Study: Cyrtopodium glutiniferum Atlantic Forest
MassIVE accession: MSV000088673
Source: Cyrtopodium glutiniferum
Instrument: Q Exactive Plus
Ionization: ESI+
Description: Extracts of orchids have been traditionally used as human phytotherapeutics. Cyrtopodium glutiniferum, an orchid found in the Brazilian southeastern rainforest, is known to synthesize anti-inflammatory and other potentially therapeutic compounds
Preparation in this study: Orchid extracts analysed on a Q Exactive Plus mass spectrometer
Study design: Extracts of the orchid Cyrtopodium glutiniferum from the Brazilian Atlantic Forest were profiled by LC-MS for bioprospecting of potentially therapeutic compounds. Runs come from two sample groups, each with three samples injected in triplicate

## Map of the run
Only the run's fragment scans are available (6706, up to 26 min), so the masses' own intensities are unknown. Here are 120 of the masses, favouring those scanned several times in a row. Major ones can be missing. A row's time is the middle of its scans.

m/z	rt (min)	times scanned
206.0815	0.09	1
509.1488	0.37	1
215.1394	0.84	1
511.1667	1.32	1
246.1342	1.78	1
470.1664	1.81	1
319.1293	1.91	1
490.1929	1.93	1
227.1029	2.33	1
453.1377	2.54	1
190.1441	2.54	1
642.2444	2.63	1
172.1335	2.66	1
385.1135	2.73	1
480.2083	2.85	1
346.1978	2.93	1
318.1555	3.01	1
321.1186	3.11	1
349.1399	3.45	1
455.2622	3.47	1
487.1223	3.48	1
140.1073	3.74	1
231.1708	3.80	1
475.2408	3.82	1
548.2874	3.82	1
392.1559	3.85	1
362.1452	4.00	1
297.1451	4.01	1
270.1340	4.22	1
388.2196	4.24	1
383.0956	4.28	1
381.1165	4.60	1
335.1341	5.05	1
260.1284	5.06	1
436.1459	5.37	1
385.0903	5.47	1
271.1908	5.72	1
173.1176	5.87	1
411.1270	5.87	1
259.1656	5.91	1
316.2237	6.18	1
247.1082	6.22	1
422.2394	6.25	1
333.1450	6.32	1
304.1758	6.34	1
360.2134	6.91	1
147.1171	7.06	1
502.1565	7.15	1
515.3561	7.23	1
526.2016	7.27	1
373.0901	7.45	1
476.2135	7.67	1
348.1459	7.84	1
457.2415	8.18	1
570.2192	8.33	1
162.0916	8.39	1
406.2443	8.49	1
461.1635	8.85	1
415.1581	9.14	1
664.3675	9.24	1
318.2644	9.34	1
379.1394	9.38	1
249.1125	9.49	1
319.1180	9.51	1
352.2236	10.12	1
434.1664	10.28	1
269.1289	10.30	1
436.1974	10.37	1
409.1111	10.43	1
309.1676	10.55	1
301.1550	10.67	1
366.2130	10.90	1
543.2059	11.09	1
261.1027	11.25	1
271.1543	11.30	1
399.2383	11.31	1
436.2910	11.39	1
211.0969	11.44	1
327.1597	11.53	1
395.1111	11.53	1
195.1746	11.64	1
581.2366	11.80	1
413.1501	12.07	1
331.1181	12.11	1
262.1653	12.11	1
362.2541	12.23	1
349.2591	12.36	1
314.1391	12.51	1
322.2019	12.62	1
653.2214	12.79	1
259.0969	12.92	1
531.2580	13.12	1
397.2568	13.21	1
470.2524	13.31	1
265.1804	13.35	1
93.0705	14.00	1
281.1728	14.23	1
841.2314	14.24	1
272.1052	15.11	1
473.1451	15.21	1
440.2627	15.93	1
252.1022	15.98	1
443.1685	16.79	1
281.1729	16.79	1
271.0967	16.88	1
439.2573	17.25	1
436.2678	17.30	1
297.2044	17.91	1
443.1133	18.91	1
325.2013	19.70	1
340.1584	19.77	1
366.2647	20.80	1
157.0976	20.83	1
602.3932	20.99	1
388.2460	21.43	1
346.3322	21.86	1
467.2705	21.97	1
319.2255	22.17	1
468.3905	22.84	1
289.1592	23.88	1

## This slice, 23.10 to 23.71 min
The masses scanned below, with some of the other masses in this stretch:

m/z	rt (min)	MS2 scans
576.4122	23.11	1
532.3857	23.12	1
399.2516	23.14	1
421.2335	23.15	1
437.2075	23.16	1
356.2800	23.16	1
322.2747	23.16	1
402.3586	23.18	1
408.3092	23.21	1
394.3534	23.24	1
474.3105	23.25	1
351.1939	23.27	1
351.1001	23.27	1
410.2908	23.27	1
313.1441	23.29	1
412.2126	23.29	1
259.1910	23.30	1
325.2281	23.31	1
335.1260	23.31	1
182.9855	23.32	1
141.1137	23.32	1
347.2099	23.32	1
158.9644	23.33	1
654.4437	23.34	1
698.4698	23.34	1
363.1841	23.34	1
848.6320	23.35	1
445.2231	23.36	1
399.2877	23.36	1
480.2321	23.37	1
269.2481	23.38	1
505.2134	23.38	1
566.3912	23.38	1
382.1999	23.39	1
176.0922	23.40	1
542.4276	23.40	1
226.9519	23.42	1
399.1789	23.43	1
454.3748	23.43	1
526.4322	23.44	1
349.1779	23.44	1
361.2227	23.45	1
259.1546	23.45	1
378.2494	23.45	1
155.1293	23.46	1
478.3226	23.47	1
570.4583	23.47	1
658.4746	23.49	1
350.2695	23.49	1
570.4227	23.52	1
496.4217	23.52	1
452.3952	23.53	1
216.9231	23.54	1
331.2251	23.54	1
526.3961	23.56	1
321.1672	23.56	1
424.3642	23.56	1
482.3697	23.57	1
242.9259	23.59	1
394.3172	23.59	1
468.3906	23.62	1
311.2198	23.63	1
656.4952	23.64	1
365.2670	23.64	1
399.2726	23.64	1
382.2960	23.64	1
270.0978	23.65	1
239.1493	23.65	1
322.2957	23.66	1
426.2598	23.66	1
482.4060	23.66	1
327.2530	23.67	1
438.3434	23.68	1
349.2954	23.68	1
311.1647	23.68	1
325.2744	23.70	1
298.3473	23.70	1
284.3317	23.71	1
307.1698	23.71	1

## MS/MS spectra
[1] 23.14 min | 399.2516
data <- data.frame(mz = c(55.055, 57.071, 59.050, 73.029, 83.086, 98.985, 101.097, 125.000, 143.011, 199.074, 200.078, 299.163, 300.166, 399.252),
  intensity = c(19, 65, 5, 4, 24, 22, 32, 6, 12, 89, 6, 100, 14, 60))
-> Tri(butoxyethyl)phosphate, C18H39O7P, [M+H]+, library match (level 2). SMILES CCCCOCCOP(=O)(OCCOCCCC)OCCOCCCC.
Peak assignments:
55.055 = C4H7+
57.071 = C4H9+
59.050 = C3H7O+
83.086 = C6H11+
98.985 = H4O4P+
101.097 = C6H13O+
125.000 = C2H6O4P+
143.011 = C2H8O5P+
199.074 = C6H16O5P+
299.163 = C12H28O6P+
399.252 = C18H40O7P+ (precursor)

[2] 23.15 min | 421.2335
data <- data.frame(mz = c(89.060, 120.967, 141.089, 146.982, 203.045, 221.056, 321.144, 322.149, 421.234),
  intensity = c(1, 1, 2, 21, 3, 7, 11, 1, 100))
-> Elutes with scan 1, and together they fit one molecule, C18H39O7P, as [M+H]+ there and [M+Na]+ here. The ion is then C18H39NaO7P+.
Chance of each structure for C18H39O7P [M+Na]+:
Tri(butoxyethyl)phosphate, CCCCOCCOP(=O)(OCCOCCCC)OCCOCCCC (0.17)
something else (0.83)
Peak assignments:
89.060 = C4H9O2+
141.089 = C6H14NaO2+
146.982 = C2H5NaO4P+
203.045 = C6H13NaO4P+
221.056 = C6H15NaO5P+
421.234 = C18H39NaO7P+ (precursor)

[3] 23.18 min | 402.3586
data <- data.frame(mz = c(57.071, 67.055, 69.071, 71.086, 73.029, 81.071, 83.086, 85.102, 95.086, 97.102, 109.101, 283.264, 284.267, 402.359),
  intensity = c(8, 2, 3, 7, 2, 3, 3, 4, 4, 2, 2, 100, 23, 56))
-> Ion formula C23H48NO4+; adduct and structure open. (p = 0.99).
Chance of each structure for C23H48NO4 [M]+:
2-hexadecanoyloxyethyl-bis(2-hydroxyethyl)-methylazanium, CCCCCCCCCCCCCCCC(=O)OCC[N+](C)(CCO)CCO (0.37)
something else (0.63)
Peak assignments:
57.071 = C4H9+
71.086 = C5H11+
283.264 = C18H35O2+
402.359 = C23H48NO4+ (precursor)

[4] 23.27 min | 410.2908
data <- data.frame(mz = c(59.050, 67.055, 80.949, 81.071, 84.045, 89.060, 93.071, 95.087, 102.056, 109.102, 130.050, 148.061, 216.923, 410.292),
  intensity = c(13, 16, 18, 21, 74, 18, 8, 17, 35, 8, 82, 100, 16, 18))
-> Likely formula C23H39NO5 ([M+H]+, ion C23H40NO5+). (p = 0.93).
Peak assignments:
59.050 = C3H7O+
67.055 = C5H7+
81.071 = C6H9+
84.045 = C4H6NO+
93.071 = C7H9+
95.087 = C7H11+
102.056 = C4H8NO2+
109.102 = C8H13+
130.050 = C5H8NO3+
148.061 = C5H10NO4+
410.292 = C23H40NO5+ (precursor)

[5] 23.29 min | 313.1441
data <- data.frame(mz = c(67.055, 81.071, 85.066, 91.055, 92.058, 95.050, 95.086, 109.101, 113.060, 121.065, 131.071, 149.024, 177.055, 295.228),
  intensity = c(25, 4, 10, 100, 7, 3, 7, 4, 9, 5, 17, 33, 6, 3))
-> Likely formula C19H20O4 ([M+H]+, ion C19H21O4+). (p = 0.98).
Chance of each structure for C19H20O4 [M+H]+:
Benzyl butyl phthalate, CCCCOC(=O)c1ccccc1C(=O)OCc1ccccc1 (0.45)
something else (0.55)
Peak assignments:
67.055 = C5H7+
85.066 = C5H9O+
91.055 = C7H7+
95.086 = C7H11+
113.060 = C6H9O2+
121.065 = C8H9O+
131.071 = C6H11O3+
149.024 = C8H5O3+
177.055 = C10H9O3+

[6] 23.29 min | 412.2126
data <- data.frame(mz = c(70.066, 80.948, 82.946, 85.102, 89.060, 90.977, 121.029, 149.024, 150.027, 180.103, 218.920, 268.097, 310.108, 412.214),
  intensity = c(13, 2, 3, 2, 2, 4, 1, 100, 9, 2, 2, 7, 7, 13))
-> Likely formula C24H29NO5 ([M+H]+, ion C24H30NO5+). (p = 0.97). Likely class: Benzene and substituted derivatives.
Peak assignments:
70.066 = C4H8N+
149.024 = C8H5O3+
268.097 = C16H14NO3+
310.108 = C18H16NO4+
412.214 = C24H30NO5+ (precursor)

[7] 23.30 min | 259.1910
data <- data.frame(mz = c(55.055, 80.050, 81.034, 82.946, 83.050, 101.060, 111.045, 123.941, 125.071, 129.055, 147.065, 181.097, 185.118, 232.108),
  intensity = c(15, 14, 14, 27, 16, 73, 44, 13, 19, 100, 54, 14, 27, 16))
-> Likely formula C14H26O4 ([M+H]+, ion C14H27O4+). (p = 0.99).
Chance of each structure for C14H26O4 [M+H]+:
dibutyladipate, CCCCOC(=O)CCCCC(=O)OCCCC (0.15)
Diisobutyl adipate, CC(C)COC(=O)CCCCC(=O)OCC(C)C (0.11)
something else (0.74)
Peak assignments:
55.055 = C4H7+
81.034 = C5H5O+
83.050 = C5H7O+
101.060 = C5H9O2+
111.045 = C6H7O2+
129.055 = C6H9O3+
147.065 = C6H11O4+
185.118 = C10H17O3+ (C4H10O lost)

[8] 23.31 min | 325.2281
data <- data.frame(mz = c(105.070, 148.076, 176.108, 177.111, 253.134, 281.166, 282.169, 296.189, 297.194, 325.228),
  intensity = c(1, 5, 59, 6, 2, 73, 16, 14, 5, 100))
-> Ion formula C21H29N2O+; adduct and structure open. (p = 1.00). Likely class: Benzene and substituted derivatives.
Peak assignments:
148.076 = C9H10NO+
176.108 = C11H14NO+
281.166 = C18H21N2O+ (C3H8 lost)
296.189 = C19H24N2O+•
325.228 = C21H29N2O+ (precursor)

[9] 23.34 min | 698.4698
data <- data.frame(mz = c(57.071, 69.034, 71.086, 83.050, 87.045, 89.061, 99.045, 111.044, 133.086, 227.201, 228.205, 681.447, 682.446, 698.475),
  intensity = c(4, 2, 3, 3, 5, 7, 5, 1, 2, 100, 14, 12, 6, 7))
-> Likely formula C34H64O13 ([M+NH4]+, ion C34H68NO13+). (p = 0.94).
Chance of each structure for C34H64O13 [M+NH4]+:
CCCCCCCCCCCC(=O)OCCOCCOCCOCCOCCOCCOCCOCCOC(=O)CCCCC(=O)O (0.10)
something else (0.90)
Peak assignments:
87.045 = C4H7O2+
89.061 = C4H9O2+
99.045 = C5H7O2+
227.201 = C14H27O2+
681.447 = C34H65O13+ (NH3 lost)
698.475 = C34H68NO13+ (precursor)

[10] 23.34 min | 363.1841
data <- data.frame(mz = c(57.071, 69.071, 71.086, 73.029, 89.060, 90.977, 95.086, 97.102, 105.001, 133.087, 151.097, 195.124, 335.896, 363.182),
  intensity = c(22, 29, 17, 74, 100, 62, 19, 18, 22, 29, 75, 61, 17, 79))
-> Ion formula C21H28KN2O+; adduct and structure open. This ion alone may not settle the call. Much of the strong signal is not assigned to this ion.

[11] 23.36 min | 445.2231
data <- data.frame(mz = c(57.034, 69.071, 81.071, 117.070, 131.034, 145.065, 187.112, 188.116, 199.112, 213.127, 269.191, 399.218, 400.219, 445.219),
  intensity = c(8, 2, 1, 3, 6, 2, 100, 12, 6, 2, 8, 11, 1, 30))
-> Likely formula C25H32O7 ([M+H]+, ion C25H33O7+). (p = 0.74). Likely class: Prenol lipids.
Peak assignments:
57.034 = C3H5O+
131.034 = C5H7O4+
187.112 = C13H15O+
199.112 = C14H15O+
269.191 = C19H25O+
399.218 = C24H31O5+ (CH2O2 lost)
445.219 = C25H33O7+ (precursor)

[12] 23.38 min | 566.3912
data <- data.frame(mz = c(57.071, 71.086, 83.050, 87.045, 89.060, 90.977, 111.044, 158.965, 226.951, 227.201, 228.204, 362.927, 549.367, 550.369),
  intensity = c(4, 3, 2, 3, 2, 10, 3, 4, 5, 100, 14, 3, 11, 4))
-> Best ion formula, uncertain: C28H56NO10+. (p = 0.84).
Chance of each structure for C28H52O10 [M+NH4]+:
CCCCCCCCCCCC(=O)OCCOCCOCCOCCOCCOC(=O)CCCCC(=O)O (0.14)
something else (0.86)
Peak assignments:
227.201 = C14H27O2+
549.367 = C28H53O10+ (NH3 lost)

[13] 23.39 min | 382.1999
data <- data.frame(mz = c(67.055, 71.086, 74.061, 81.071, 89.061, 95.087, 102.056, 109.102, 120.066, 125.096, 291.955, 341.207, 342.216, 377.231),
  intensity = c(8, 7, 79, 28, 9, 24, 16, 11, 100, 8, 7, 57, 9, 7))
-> Ion formula C18H33KNO5+; adduct and structure open. This ion alone may not settle the call. (p = 0.94).
Peak assignments:
67.055 = C5H7+
71.086 = C5H11+
74.061 = C3H8NO+
81.071 = C6H9+
95.087 = C7H11+
102.056 = C4H8NO2+
109.102 = C8H13+
120.066 = C4H10NO3+
125.096 = C8H13O+

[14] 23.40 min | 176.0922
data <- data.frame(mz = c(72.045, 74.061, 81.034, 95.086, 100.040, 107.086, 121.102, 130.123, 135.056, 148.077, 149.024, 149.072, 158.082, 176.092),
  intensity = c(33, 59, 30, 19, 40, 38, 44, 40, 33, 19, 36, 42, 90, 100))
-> Likely formula C7H13NO4 ([M+H]+, ion C7H14NO4+).

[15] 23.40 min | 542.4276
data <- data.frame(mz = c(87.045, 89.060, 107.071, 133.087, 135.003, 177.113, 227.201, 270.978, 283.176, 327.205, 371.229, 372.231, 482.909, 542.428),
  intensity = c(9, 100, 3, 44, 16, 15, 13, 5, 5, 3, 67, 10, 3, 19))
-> Likely formula C27H56O9 ([M+NH4]+, ion C27H60NO9+). (p = 0.96). Likely class: Organooxygen compounds.
Chance of each structure for C27H56O9 [M+NH4]+:
CCCCCCCCCCCOCCOCCOCCOCCOCCOCCOCCOCCO (0.18)
CCCCCCCCCC(C)OCCOCCOCCOCCOCCOCCOCCOCCO (in silico) (0.10)
CCCCCCCCC(CC)OCCOCCOCCOCCOCCOCCOCCOCCO (in silico) (0.04)
something else (0.68)
Peak assignments:
87.045 = C4H7O2+
89.060 = C4H9O2+
133.087 = C6H13O3+
177.113 = C8H17O4+
283.176 = C12H27O7+
371.229 = C16H35O9+
542.428 = C27H60NO9+ (precursor)

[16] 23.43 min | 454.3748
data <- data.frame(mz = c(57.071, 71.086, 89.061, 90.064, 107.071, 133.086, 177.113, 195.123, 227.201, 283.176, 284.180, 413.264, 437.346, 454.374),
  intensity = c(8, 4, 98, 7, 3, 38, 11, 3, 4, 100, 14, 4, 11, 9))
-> Likely formula C23H48O7 ([M+NH4]+, ion C23H52NO7+). (p = 0.95).
Chance of each structure for C23H48O7 [M+NH4]+:
CCCCCCCCCCCOCCOCCOCCOCCOCCOCCO (0.13)
CCCCCCCCCC(C)OCCOCCOCCOCCOCCOCCO (in silico) (0.11)
CCCCCCC(CCCC)OCCOCCOCCOCCOCCOCCO (0.03)
CCCCCCCCC(CC)OCCOCCOCCOCCOCCOCCO (in silico) (0.03)
something else (0.70)
Peak assignments:
57.071 = C4H9+
89.061 = C4H9O2+
133.086 = C6H13O3+
177.113 = C8H17O4+
283.176 = C12H27O7+
454.374 = C23H52NO7+ (precursor)

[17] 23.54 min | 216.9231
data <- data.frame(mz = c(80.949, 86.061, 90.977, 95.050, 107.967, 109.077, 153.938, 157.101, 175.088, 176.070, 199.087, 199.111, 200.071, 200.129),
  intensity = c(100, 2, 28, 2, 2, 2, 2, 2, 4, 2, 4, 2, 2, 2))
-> Probably not a sample metabolite as such: salt cluster ion, C2H2O4ClNa4+. (p = 0.97)

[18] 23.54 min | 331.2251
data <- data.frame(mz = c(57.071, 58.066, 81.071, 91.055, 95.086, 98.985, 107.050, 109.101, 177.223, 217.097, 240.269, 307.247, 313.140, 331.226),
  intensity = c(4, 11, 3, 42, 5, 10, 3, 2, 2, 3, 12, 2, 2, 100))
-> Low-mass fragments fit 109.101 C8H13+, 107.050 C7H7O+, 95.086 C7H11+, 91.055 C7H7+, 81.071 C6H9+. Commonly read as 91.055 (benzyl or tropylium), though other structures fit. Formula: undetermined. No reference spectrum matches.

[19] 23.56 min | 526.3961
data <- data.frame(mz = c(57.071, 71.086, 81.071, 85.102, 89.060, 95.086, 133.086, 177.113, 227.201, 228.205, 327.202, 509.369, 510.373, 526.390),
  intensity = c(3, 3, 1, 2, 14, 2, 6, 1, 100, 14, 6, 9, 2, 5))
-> [M+NH4]+ of C26H52O9; probably CCCCCCCCCCCC(=O)OCCOCCOCCOCCOCCOCCOCCO or a near isomer. (p = 0.74). Likely class: Fatty Acyls.
Peak assignments:
89.060 = C4H9O2+
133.086 = C6H13O3+
227.201 = C14H27O2+
327.202 = C14H31O8+

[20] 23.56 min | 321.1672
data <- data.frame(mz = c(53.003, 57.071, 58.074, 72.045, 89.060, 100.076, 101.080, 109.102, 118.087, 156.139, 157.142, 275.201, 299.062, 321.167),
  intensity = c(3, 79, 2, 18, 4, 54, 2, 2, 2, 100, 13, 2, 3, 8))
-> Low-mass fragments fit 156.139 C9H18NO+, 100.076 C5H10NO+. Formula: undetermined. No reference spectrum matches.

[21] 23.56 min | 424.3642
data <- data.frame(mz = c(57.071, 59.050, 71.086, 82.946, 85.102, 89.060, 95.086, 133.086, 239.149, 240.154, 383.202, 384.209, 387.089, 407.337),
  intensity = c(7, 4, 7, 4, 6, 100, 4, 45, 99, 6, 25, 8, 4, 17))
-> [M+NH4]+ of C22H46O6; probably Laureth-5, CCCCCCCCCCCCOCCOCCOCCOCCOCCO or a near isomer. (p = 0.74).
Chance of each structure for C22H46O6 [M+NH4]+:
Laureth-5, CCCCCCCCCCCCOCCOCCOCCOCCOCCO (0.23)
CCCCCCCCCCC(C)OCCOCCOCCOCCOCCO (0.17)
CCCCCCCCCC(CC)OCCOCCOCCOCCOCCO (0.09)
CCCCCCCC(CCCC)OCCOCCOCCOCCOCCO (0.04)
something else (0.47)
Peak assignments:
57.071 = C4H9+
71.086 = C5H11+
85.102 = C6H13+
239.149 = C10H23O6+

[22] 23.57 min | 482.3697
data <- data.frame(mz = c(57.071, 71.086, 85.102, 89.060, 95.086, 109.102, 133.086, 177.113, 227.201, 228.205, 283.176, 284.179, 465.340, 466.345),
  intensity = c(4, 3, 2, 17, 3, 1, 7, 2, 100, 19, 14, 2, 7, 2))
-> [M+NH4]+ of C24H48O8; probably CCCCCCCCCCCC(=O)OCCOCCOCCOCCOCCOCCO or a near isomer. (p = 0.75).
Peak assignments:
89.060 = C4H9O2+
133.086 = C6H13O3+
227.201 = C14H27O2+
283.176 = C12H27O7+

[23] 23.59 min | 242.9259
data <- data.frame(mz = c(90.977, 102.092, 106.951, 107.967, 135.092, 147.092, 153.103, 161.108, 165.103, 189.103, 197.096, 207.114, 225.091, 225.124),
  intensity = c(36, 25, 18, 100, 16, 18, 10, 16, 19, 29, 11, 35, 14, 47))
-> Formula: undetermined. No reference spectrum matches.

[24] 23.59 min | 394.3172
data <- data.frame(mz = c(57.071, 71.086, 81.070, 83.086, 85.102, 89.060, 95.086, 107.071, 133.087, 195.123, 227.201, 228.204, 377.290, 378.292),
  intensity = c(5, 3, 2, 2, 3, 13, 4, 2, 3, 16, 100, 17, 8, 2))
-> Ion formula C20H44NO6+; adduct and structure open. Much of the strong signal is not assigned to this ion.

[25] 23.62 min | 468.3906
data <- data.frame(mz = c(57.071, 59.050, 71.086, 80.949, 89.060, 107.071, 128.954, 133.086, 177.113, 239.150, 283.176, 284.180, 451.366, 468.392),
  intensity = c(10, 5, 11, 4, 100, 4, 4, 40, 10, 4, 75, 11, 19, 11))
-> [M+NH4]+ of C24H50O7; a weak lead is Hexaethylene glycol monododecyl ether, CCCCCCCCCCCCOCCOCCOCCOCCOCCOCCO or something close to it. (p = 0.52). Likely class: Organooxygen compounds.
Chance of each structure for C24H50O7 [M+NH4]+:
Hexaethylene glycol monododecyl ether, CCCCCCCCCCCCOCCOCCOCCOCCOCCOCCO (0.37)
something else (0.63)
Peak assignments:
57.071 = C4H9+
59.050 = C3H7O+
71.086 = C5H11+
107.071 = C4H11O3+
239.150 = C10H23O6+
283.176 = C12H27O7+
451.366 = C24H51O7+ (NH3 lost)
468.392 = C24H54NO7+ (precursor)

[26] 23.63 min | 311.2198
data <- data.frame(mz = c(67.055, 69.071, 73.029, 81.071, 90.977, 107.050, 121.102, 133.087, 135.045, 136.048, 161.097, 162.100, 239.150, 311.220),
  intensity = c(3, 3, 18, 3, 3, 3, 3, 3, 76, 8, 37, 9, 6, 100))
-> Likely formula C16H32O4 ([M+Na]+, ion C16H32NaO4+).

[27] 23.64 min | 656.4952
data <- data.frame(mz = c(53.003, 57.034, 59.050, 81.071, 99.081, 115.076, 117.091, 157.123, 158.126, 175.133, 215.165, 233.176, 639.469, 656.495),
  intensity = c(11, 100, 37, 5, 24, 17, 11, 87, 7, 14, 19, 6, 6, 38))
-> Likely formula C33H66O11 ([M+NH4]+, ion C33H70NO11+). (p = 0.94).
Chance of each structure for C33H66O11 [M+NH4]+:
C=CCOCC(C)OCC(C)OCC(C)OCC(C)OCC(C)OCC(C)OCC(C)OCC(C)OCC(C)OCC(C)O (in silico) (0.10)
C=CCOC(C)COC(C)COC(C)COC(C)COC(C)COC(C)COC(C)COC(C)COC(C)COC(C)CO (in silico) (0.08)
CCC(C)(C)C(=O)OCC(C)OCC(C)OCC(C)OCC(C)OCC(C)OCC(C)OCC(C)OCC(C)OCC(C)O (0.03)
C=CCOCCCOCCCOCCCOCCCOCCCOCCCOCCCOCCCOCCCOCC(C)O (0.03)
something else (0.76)
Peak assignments:
53.003 = C3HO+
57.034 = C3H5O+
59.050 = C3H7O+
81.071 = C6H9+
99.081 = C6H11O+
115.076 = C6H11O2+
117.091 = C6H13O2+
157.123 = C9H17O2+
175.133 = C9H19O3+
215.165 = C12H23O3+
233.176 = C12H25O4+
656.495 = C33H70NO11+ (precursor)

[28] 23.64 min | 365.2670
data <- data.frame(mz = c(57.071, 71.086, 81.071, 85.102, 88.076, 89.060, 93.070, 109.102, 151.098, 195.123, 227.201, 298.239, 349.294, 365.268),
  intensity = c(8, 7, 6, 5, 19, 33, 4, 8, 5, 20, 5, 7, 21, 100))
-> Best ion formula, uncertain: C20H38NaO4+. (p = 0.51).
Peak assignments:
57.071 = C4H9+
71.086 = C5H11+
81.071 = C6H9+
85.102 = C6H13+
93.070 = C7H9+
109.102 = C8H13+
151.098 = C6H15O4+
227.201 = C14H27O2+
365.268 = C20H38NaO4+ (precursor)

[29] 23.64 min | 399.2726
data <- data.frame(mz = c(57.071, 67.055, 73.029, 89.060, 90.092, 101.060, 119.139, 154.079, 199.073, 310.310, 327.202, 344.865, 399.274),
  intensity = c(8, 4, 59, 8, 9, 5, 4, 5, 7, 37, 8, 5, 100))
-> Best ion formula, uncertain: C20H40NaO6+. (p = 0.53).
Chance of each structure for C20H40O6 [M+Na]+:
2-(hydroxymethyl)-6-tetradecoxyoxane-3,4,5-triol, CCCCCCCCCCCCCCOC1OC(CO)C(O)C(O)C1O (0.36)
something else (0.64)
Peak assignments:
57.071 = C4H9+
67.055 = C5H7+
73.029 = C3H5O2+
89.060 = C4H9O2+
101.060 = C5H9O2+
399.274 = C20H40NaO6+ (precursor)

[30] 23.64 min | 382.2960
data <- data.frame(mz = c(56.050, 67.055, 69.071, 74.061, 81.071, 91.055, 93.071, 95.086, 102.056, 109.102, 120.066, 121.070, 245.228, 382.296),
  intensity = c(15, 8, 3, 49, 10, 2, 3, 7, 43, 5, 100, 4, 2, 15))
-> Ion formula C22H40NO4+; adduct and structure open. (p = 1.00).
Peak assignments:
56.050 = C3H6N+
67.055 = C5H7+
74.061 = C3H8NO+
81.071 = C6H9+
95.086 = C7H11+
102.056 = C4H8NO2+
109.102 = C8H13+
120.066 = C4H10NO3+
382.296 = C22H40NO4+ (precursor)

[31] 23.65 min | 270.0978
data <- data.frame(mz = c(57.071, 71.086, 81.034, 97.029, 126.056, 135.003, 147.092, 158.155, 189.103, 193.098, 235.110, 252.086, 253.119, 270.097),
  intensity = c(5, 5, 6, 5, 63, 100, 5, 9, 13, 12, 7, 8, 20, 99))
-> Best ion formula, uncertain: C12H16NO6+. The call may need more than this one scan.

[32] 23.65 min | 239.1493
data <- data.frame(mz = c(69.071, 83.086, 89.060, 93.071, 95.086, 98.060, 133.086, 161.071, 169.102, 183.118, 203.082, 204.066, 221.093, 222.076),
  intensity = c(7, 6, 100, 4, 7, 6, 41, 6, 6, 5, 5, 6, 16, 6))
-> Likely formula C10H22O6 ([M+H]+, ion C10H23O6+). (p = 0.88).
Chance of each structure for C10H22O6 [M+H]+:
pentaethylene glycol, OCCOCCOCCOCCOCCO (0.43)
something else (0.57)
Peak assignments:
69.071 = C5H9+
83.086 = C6H11+
89.060 = C4H9O2+
93.071 = C7H9+
95.086 = C7H11+
133.086 = C6H13O3+

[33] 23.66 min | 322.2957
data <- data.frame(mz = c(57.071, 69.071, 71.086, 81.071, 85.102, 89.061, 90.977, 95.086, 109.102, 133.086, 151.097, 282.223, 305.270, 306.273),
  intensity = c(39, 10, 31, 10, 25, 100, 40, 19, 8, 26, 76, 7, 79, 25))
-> [M+NH4]+ of C17H36O4; a weak lead is 2-[2-(2-undecoxyethoxy)ethoxy]ethanol, CCCCCCCCCCCOCCOCCOCCO or something close to it. (p = 0.63).
Peak assignments:
57.071 = C4H9+
69.071 = C5H9+
71.086 = C5H11+
81.071 = C6H9+
85.102 = C6H13+
95.086 = C7H11+
109.102 = C8H13+
151.097 = C6H15O4+
305.270 = C17H37O4+ (NH3 lost)

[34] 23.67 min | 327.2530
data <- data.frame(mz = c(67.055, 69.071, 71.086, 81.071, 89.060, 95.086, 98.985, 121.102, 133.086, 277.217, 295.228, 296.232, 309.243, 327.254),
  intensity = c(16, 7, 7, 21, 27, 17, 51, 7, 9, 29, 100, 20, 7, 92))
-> Best ion formula, uncertain: C19H35O4+. The call may need more than this one scan. (p = 0.59).
Peak assignments:
67.055 = C5H7+
69.071 = C5H9+
71.086 = C5H11+
81.071 = C6H9+
95.086 = C7H11+
121.102 = C9H13+
277.217 = C18H29O2+
295.228 = C18H31O3+ (CH4O lost)
309.243 = C19H33O3+ (H2O lost)
327.254 = C19H35O4+ (precursor)

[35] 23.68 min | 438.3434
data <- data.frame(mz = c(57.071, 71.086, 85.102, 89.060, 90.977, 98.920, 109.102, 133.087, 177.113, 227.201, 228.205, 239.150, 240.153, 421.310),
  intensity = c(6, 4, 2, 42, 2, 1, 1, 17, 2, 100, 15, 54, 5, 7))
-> Likely formula C22H44O7 ([M+NH4]+, ion C22H48NO7+). (p = 0.95).
Peak assignments:
57.071 = C4H9+
71.086 = C5H11+
89.060 = C4H9O2+
133.087 = C6H13O3+
227.201 = C14H27O2+
239.150 = C10H23O6+

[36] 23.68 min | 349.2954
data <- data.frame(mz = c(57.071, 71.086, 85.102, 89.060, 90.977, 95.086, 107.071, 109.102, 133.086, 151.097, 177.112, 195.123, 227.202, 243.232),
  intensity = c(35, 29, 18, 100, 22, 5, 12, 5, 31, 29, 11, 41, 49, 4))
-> [M+H]+ of C19H40O5; a weak lead is 2-[2-[2-(2-undecoxyethoxy)ethoxy]ethoxy]ethanol, CCCCCCCCCCCOCCOCCOCCOCCO or something close to it. (p = 0.69).
Peak assignments:
57.071 = C4H9+
71.086 = C5H11+
85.102 = C6H13+
95.086 = C7H11+
107.071 = C4H11O3+
109.102 = C8H13+
151.097 = C6H15O4+
195.123 = C8H19O5+
243.232 = C15H31O2+

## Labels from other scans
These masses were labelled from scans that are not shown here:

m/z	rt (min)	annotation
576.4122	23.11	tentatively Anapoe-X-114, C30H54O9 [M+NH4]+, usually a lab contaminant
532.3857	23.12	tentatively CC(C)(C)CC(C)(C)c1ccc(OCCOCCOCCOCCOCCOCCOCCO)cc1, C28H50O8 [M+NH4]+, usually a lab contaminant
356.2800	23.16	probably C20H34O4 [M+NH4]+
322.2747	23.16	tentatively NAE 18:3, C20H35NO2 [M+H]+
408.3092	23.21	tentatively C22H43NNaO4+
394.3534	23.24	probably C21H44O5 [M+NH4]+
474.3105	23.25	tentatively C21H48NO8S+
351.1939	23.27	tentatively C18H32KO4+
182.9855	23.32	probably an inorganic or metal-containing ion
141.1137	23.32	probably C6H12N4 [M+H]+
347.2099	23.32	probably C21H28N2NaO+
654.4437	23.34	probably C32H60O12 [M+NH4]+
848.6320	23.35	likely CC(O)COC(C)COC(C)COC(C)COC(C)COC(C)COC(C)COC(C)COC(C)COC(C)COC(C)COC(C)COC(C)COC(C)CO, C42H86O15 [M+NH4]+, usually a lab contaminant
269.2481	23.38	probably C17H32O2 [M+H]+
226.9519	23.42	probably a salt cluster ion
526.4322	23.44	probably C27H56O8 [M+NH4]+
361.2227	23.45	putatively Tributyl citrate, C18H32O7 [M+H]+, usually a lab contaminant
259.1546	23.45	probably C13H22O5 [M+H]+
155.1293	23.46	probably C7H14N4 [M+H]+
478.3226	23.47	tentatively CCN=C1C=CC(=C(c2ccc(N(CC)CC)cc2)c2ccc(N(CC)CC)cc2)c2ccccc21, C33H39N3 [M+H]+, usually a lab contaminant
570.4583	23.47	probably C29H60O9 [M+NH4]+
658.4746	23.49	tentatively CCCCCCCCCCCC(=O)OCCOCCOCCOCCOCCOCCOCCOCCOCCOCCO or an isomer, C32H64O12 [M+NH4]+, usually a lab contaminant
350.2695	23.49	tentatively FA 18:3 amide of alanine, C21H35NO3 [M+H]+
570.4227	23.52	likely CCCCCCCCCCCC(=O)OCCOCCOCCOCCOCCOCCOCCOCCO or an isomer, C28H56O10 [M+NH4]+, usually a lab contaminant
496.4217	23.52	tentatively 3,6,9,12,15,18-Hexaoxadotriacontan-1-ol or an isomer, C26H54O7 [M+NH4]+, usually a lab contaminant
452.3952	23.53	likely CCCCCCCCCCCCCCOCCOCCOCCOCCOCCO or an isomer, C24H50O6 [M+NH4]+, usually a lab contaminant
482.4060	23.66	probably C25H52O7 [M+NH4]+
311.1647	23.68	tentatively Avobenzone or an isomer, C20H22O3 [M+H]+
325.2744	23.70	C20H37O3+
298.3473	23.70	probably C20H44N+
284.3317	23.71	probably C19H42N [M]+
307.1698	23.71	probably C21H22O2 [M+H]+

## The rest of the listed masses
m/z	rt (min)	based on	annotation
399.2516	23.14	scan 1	putatively Tri(butoxyethyl)phosphate, C18H39O7P [M+H]+, usually a lab contaminant
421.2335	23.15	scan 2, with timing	probably [M+Na]+ of the molecule that gives 399.2516 (putatively Tri(butoxyethyl)phosphate), usually a lab contaminant
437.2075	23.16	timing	probably [M+K]+ of the molecule that gives 399.2516 (putatively Tri(butoxyethyl)phosphate), usually a lab contaminant
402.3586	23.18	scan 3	C23H48NO4+
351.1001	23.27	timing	probably [M+K]+ of the molecule that gives 313.1441 (C19H20O4)
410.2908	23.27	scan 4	probably C23H39NO5 [M+H]+
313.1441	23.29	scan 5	probably C19H20O4 [M+H]+
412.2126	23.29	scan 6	probably C24H29NO5 [M+H]+
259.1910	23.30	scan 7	probably C14H26O4 [M+H]+
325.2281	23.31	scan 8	C21H29N2O+
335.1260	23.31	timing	probably [M+Na]+ of the molecule that gives 313.1441 (C19H20O4)
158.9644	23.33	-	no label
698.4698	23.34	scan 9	probably C34H64O13 [M+NH4]+
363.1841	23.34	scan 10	probably C21H28KN2O+ (the spectrum may be mixed)
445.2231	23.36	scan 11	probably C25H32O7 [M+H]+
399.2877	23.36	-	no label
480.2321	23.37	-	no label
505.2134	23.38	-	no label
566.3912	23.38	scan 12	tentatively C28H56NO10+
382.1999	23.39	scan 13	probably C18H33KNO5+
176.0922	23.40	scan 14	probably C7H13NO4 [M+H]+
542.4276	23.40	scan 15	probably C27H56O9 [M+NH4]+
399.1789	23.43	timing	probably [M+K]+ of the molecule that gives 361.2227 (putatively Tributyl citrate), usually a lab contaminant
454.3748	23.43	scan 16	probably C23H48O7 [M+NH4]+
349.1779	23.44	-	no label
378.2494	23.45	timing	probably [M+NH4]+ of the molecule that gives 361.2227 (putatively Tributyl citrate), usually a lab contaminant
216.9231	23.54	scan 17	probably a salt cluster ion
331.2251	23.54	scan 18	no label
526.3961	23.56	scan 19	likely CCCCCCCCCCCC(=O)OCCOCCOCCOCCOCCOCCOCCO or an isomer, C26H52O9 [M+NH4]+, usually a lab contaminant
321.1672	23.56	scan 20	no label
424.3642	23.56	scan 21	likely Laureth-5 or an isomer, C22H46O6 [M+NH4]+, usually a lab contaminant
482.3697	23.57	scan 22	likely CCCCCCCCCCCC(=O)OCCOCCOCCOCCOCCOCCO or an isomer, C24H48O8 [M+NH4]+, usually a lab contaminant
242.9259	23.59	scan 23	no label
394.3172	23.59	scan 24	probably C20H44NO6+ (the spectrum may be mixed)
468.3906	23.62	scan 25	tentatively Hexaethylene glycol monododecyl ether or an isomer, C24H50O7 [M+NH4]+, usually a lab contaminant
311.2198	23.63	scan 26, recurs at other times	probably C16H32O4 [M+Na]+ (perhaps background, or a peak's tail)
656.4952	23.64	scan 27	probably C33H66O11 [M+NH4]+
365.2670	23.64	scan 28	tentatively C20H38NaO4+
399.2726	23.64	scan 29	tentatively C20H40NaO6+
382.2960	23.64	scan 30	C22H40NO4+
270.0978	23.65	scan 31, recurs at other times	tentatively C12H16NO6+ (perhaps background, or a peak's tail)
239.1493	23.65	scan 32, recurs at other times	probably C10H22O6 [M+H]+ (perhaps background, or a peak's tail)
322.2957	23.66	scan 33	tentatively 2-[2-(2-undecoxyethoxy)ethoxy]ethanol or an isomer, C17H36O4 [M+NH4]+, usually a lab contaminant
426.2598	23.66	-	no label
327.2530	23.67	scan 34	tentatively C19H35O4+
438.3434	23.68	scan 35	probably C22H44O7 [M+NH4]+
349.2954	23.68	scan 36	tentatively 2-[2-[2-(2-undecoxyethoxy)ethoxy]ethoxy]ethanol or an isomer, C19H40O5 [M+H]+, usually a lab contaminant

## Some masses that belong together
- At 23.14 min, 3 masses probably come from one molecule, putatively Tri(butoxyethyl)phosphate (C18H39O7P), usually a lab contaminant: 399.2516 [M+H]+, 421.2335 [M+Na]+ and 437.2075 [M+K]+.
- At 23.29 min, 3 masses probably come from one molecule, C19H20O4: 313.1441 [M+H]+, 335.1260 [M+Na]+ and 351.1001 [M+K]+.
- At 23.45 min, 3 masses probably come from one molecule, putatively Tributyl citrate (C18H32O7), usually a lab contaminant: 361.2227 [M+H]+, 378.2494 [M+NH4]+ and 399.1789 [M+K]+.